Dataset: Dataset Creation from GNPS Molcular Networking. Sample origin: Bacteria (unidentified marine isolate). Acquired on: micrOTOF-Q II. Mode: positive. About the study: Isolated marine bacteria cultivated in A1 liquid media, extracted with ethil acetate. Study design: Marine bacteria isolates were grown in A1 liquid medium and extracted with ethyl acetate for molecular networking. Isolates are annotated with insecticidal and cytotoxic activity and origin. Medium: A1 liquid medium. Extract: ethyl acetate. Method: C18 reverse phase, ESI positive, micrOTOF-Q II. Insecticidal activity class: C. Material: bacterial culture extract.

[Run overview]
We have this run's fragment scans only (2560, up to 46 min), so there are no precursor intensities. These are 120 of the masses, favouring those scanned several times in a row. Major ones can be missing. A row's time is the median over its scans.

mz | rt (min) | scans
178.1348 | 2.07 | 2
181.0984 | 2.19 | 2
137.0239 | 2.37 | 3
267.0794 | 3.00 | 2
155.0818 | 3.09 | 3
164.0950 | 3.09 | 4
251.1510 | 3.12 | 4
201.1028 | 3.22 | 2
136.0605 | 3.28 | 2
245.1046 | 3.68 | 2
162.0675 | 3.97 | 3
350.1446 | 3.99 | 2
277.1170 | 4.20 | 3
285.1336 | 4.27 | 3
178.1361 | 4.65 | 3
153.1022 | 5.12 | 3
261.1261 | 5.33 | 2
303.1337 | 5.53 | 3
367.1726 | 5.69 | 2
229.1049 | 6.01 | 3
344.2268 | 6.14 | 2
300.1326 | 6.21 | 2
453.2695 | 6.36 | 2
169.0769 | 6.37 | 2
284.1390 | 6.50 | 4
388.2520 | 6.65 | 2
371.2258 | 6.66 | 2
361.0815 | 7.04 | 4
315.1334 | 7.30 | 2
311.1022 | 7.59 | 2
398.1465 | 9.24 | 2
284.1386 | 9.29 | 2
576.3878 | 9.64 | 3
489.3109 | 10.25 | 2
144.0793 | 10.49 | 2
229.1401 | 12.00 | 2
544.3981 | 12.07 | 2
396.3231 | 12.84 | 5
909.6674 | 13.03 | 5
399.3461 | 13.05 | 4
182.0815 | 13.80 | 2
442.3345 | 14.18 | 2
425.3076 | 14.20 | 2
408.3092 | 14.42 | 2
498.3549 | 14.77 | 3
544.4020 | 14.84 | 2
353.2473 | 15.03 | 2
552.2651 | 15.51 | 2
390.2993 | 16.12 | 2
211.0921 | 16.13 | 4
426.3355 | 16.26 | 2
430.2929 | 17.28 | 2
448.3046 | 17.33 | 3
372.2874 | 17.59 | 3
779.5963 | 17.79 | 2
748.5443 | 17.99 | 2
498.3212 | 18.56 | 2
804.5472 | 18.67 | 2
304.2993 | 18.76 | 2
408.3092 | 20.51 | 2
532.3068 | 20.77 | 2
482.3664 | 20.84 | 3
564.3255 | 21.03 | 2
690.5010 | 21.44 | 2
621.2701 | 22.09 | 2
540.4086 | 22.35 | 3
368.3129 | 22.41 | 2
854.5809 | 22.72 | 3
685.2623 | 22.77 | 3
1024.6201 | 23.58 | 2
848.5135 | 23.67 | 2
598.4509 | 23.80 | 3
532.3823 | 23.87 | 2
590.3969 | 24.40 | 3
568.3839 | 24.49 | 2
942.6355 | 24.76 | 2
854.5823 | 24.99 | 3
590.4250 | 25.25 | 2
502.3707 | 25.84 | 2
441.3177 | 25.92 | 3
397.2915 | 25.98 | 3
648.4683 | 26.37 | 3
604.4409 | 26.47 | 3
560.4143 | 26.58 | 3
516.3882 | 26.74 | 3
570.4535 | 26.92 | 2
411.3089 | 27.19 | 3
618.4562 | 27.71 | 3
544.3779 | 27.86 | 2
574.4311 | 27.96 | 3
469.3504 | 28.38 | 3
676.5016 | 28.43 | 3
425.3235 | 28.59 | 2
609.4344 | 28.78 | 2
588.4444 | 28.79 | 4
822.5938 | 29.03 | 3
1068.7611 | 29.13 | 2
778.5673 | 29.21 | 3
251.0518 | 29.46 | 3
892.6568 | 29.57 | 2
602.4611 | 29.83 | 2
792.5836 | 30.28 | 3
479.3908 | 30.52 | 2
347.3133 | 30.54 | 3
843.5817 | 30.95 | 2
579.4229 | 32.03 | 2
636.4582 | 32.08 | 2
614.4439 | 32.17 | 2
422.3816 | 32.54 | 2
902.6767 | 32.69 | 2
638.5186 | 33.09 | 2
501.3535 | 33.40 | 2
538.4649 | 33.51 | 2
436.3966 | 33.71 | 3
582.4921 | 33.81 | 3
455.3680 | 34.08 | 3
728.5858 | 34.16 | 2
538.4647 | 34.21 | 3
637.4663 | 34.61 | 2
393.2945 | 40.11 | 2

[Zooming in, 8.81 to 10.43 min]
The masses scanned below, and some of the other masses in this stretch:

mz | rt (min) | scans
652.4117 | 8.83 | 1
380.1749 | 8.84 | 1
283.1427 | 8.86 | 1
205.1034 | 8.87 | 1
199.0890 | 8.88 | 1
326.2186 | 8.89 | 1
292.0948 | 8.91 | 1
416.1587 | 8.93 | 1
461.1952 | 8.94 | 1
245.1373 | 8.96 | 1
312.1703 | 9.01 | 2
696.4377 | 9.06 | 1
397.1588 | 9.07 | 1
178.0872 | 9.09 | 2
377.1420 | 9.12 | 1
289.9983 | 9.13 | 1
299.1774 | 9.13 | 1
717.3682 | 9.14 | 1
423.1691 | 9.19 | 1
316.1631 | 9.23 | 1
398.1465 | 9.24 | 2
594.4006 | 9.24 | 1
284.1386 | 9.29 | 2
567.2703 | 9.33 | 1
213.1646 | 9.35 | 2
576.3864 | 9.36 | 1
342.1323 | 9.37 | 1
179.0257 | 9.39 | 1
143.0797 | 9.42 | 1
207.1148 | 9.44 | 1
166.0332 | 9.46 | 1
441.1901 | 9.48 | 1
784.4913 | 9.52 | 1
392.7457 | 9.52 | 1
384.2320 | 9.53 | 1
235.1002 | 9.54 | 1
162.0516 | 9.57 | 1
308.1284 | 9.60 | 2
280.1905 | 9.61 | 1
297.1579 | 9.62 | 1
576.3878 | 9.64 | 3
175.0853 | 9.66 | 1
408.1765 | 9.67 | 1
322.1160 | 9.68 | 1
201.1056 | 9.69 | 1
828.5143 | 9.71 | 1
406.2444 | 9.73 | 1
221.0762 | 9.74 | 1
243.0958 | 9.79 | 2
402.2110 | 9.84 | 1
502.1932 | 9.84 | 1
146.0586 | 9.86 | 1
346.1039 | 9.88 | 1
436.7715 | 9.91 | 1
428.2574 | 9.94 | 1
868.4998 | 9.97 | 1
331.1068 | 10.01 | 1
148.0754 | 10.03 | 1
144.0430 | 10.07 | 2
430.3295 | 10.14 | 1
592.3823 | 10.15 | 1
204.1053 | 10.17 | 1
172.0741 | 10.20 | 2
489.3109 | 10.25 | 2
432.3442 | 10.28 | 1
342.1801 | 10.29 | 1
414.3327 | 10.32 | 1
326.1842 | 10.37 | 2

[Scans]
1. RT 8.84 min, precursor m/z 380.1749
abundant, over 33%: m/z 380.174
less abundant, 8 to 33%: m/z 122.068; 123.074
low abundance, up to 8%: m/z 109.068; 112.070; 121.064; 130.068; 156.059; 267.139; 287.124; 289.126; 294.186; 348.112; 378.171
No annotation.

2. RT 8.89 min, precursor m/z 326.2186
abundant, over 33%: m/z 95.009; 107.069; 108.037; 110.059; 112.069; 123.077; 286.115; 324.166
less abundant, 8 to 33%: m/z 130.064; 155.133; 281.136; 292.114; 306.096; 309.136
Small ions: 107.069 C4H11O3+.

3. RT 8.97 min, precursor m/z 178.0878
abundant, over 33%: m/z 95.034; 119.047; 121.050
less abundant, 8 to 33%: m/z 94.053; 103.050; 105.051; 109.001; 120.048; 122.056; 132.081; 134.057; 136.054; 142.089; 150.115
Best ion formula, uncertain: C10H12NO2+. A better scan would help confirm this. Much of the strong signal is not assigned to this ion.

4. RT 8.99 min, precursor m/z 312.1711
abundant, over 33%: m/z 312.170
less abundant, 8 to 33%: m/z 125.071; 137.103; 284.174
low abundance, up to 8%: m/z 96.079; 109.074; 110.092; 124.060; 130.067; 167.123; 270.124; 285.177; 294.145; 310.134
Best ion formula, uncertain: C18H22N3O2+.

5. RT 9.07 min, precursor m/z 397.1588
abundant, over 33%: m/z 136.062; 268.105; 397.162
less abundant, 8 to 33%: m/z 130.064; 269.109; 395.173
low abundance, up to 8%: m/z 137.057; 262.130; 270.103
Likely formula C19H20N6O4 ([M+H]+, ion C19H21N6O4+). Likely class: Purine nucleosides.
Ranked candidates for C19H20N6O4 [M+H]+:
  OCC1OC(n2cnc3c(NCc4c[nH]c5ccccc45)ncnc32)C(O)C1O (in silico), p=17%
  other, p=83%
Peak assignments:
  397.162: C19H21N6O4+ (precursor)
  270.103: C18H12N3+
  136.062: C5H6N5+
  130.064: C9H8N+

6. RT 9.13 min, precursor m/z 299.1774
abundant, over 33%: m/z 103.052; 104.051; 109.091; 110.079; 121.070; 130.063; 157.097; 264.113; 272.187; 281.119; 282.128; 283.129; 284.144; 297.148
No confident match or formula.

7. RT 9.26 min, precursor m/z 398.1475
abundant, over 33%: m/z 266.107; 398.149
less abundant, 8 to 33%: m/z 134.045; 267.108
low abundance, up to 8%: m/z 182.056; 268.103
Likely formula C16H23N5O5S ([M+H]+, ion C16H24N5O5S+). Likely class: Purine nucleosides.
Ranked candidates for C16H23N5O5S [M+H]+:
  2-Methylthioribosyl-trans-zeatin, CSc1nc(NCC=C(C)CO)c2ncn(C3OC(CO)C(O)C3O)c2n1, p=15%
  CSc1nc(NC(O)C=C(C)C)c2ncn(C3OC(CO)C(O)C3O)c2n1, p=11%
  other, p=74%
Peak assignments:
  398.149: C16H24N5O5S+ (precursor)
  266.107: C11H16N5OS+
  182.056: C7H8N3O3+

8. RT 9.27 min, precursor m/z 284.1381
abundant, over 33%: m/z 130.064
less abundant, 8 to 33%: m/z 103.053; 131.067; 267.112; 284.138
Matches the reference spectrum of cyclo(L-Trp-L-Pro). Formula C16H17N3O2, ion [M+H]+, structure O=C1NC(Cc2c[nH]c3ccccc23)C(=O)N2CCCC12. Belongs to Organic acids and derivatives > Carboxylic acids and derivatives.
Peak assignments:
  284.138: C16H18N3O2+ (precursor)
  130.064: C9H8N+ indolylmethyl (quinolinium)
  103.053: C8H7+

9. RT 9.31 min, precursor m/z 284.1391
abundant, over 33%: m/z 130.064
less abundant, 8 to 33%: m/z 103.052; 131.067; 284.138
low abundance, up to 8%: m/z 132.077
Ion formula C16H18N3O2+; adduct and structure open.
Peak assignments:
  284.138: C16H18N3O2+ (precursor)
  132.077: C4H10N3O2+
  130.064: C9H8N+
  103.052: C8H7+

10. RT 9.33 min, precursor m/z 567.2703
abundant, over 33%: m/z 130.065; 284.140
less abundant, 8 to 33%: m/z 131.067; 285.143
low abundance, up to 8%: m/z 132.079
Elutes with scan 8, and together they fit one molecule, C16H17N3O2, as [M+H]+ there and [2M+H]+ here. That would make the ion C32H35N6O4+.
Peak assignments:
  132.079: C9H10N+
  130.065: C9H8N+

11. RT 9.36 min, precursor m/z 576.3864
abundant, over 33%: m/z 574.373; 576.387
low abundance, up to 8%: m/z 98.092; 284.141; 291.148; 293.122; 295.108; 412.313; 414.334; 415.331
Ion formula C33H54NO7+; adduct and structure open.

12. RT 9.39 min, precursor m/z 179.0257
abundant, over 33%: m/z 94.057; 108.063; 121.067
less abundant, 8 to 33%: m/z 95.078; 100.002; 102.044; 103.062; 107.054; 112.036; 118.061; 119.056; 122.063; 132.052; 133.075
Unassigned.

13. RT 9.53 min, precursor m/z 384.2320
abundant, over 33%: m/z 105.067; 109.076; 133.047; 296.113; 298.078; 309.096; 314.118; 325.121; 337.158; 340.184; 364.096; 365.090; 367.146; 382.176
Small ions: 109.076 C6H9N2+.

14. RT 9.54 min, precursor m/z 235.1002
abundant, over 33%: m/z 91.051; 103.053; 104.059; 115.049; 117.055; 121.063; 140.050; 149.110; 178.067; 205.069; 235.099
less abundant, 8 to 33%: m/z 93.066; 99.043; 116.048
No annotation.

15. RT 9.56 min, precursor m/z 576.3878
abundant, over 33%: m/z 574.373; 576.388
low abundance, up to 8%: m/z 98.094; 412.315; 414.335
Ion formula C33H54NO7+; adduct and structure open.

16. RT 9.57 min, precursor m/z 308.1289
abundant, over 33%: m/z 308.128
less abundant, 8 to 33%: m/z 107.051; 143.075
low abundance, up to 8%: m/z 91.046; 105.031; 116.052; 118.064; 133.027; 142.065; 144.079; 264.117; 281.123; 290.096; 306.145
Not annotated.

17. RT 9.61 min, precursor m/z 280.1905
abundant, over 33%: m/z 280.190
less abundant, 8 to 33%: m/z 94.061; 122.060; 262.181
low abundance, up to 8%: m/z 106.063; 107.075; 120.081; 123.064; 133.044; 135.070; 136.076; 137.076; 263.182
Likely formula C16H25NO3 ([M+H]+, ion C16H26NO3+).
Peak assignments:
  280.190: C16H26NO3+ (precursor)
  262.181: C16H24NO2+
  136.076: C8H10NO+
  122.060: C7H8NO+
  120.081: C8H10N+
  106.063: C7H8N+

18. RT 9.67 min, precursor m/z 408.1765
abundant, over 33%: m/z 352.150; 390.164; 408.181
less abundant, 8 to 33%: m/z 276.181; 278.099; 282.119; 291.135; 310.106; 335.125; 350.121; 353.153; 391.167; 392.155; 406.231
Candidate ion formulas, none certain: C20H24F2N3O4+ 0.86. The first would be C20H23F2N3O4 as [M+H]+. Under C20H24F2N3O4+: fragment formulas: 390.164 C20H22F2N3O3+, 350.121 C18H18F2NO4+. Neutral losses: H2O to 390.164.

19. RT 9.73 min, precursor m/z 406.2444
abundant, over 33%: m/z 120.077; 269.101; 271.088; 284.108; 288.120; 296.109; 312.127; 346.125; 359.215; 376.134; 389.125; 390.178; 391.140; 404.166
No confident match or formula.

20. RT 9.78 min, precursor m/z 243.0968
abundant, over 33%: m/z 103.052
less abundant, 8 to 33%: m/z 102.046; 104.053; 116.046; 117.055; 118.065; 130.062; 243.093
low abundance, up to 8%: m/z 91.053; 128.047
Candidate ion formulas, none certain: C10H15N2O5+ 0.25.

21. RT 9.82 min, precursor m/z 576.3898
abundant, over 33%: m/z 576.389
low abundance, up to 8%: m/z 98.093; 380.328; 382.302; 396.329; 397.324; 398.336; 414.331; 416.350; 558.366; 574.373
Ion formula C33H54NO7+; adduct and structure open.

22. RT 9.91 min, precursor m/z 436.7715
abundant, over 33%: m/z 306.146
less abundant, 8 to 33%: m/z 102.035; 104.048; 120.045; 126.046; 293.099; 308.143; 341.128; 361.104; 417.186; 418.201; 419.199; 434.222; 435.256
Unknown.

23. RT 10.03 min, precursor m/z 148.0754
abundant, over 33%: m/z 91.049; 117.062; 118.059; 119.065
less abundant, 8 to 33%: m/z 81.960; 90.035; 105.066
Likely formula C9H9NO ([M+H]+, ion C9H10NO+). Much of the strong signal is not assigned to this ion.

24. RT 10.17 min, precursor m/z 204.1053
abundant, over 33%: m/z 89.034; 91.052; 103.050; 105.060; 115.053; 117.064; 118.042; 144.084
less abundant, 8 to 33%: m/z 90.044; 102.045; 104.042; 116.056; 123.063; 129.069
Neutral losses: C2H4O2 to 144.084. Small ions: 117.064 C4H9N2O2+.

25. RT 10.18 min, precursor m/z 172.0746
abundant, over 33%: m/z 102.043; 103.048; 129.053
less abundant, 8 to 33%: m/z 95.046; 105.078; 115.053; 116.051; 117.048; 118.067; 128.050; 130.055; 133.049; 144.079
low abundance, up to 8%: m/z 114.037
Neutral losses: CO to 144.079.

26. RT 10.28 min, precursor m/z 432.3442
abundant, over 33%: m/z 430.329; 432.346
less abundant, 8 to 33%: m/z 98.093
Best ion formula, uncertain: C27H46NO3+. A better scan would help confirm this.

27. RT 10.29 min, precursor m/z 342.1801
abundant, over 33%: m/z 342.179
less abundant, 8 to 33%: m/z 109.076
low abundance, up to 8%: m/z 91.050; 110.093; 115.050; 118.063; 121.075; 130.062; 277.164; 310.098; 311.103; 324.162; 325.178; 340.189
Small ions: 109.076 C6H9N2+.

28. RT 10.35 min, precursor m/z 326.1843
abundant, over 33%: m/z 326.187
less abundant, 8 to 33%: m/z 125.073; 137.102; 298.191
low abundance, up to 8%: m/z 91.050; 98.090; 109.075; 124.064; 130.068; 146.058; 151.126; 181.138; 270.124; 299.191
Best ion formula, uncertain: C19H24N3O2+. A better scan would help confirm this.

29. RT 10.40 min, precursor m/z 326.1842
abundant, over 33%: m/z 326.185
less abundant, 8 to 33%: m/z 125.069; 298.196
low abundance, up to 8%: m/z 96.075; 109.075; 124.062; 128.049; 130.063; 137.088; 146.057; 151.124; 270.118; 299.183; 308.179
Best ion formula, uncertain: C19H24N3O2+. A better scan would help confirm this.
Peak assignments:
  326.185: C19H24N3O2+ (precursor)
  130.063: C9H8N+
  128.049: C9H6N+
  125.069: C6H9N2O+
  109.075: C6H9N2+

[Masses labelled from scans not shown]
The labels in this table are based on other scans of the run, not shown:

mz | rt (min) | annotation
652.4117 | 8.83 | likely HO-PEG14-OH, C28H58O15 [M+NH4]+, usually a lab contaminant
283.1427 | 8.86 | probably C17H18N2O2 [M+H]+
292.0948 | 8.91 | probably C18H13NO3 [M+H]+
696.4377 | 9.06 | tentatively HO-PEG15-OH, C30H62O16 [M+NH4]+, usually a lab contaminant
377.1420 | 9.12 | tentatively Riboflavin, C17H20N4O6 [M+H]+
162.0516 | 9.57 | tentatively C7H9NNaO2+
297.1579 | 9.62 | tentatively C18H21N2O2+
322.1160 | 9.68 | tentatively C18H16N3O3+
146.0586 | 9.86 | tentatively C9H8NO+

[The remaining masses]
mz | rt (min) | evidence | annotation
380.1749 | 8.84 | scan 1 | unknown
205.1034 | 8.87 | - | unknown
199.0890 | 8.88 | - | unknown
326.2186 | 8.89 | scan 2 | unknown
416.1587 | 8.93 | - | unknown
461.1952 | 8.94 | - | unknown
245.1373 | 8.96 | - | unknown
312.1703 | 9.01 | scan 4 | tentatively C18H22N3O2+
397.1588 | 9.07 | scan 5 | probably C19H20N6O4 [M+H]+
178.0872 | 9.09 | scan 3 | tentatively C10H12NO2+ (the spectrum may be mixed)
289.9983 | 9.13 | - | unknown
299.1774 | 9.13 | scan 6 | unknown
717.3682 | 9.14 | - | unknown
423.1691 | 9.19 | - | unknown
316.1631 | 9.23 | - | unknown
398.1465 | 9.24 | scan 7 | probably C16H23N5O5S [M+H]+
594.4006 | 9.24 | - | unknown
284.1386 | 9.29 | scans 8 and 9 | putatively cyclo(L-Trp-L-Pro), C16H17N3O2 [M+H]+
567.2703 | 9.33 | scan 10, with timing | probably [2M+H]+ of the molecule that gives 284.1386 (putatively cyclo(L-Trp-L-Pro))
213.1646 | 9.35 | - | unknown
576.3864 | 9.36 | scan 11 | probably C33H54NO7+
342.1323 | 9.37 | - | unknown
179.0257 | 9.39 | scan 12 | unknown
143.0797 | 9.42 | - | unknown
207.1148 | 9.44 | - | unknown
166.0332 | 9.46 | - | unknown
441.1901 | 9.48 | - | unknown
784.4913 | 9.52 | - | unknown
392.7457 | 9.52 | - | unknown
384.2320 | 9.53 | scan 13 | unknown
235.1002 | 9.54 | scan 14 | unknown
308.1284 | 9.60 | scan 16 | unknown
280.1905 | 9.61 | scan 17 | probably C16H25NO3 [M+H]+
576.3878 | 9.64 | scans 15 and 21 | probably C33H54NO7+
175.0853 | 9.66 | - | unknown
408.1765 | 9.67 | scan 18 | unknown
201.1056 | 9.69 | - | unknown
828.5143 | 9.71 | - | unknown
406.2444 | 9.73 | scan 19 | unknown
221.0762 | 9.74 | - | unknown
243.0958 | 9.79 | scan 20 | unknown
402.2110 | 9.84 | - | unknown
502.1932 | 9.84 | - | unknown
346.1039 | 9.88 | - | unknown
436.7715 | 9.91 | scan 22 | unknown
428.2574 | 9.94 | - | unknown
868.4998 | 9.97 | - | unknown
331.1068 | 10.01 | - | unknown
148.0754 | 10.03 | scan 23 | probably C9H9NO [M+H]+ (the spectrum may be mixed)
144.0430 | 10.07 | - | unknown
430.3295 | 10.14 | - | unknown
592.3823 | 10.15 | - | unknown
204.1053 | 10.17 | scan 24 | unknown
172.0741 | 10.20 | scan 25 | unknown
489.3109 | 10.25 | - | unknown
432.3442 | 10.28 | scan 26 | tentatively C27H46NO3+
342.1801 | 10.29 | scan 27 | unknown
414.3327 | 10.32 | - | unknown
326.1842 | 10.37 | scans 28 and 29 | tentatively C19H24N3O2+

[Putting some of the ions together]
- At 9.29 min, 2 masses probably come from one molecule, putatively cyclo(L-Trp-L-Pro) (C16H17N3O2): 284.1386 [M+H]+ and 567.2703 [2M+H]+.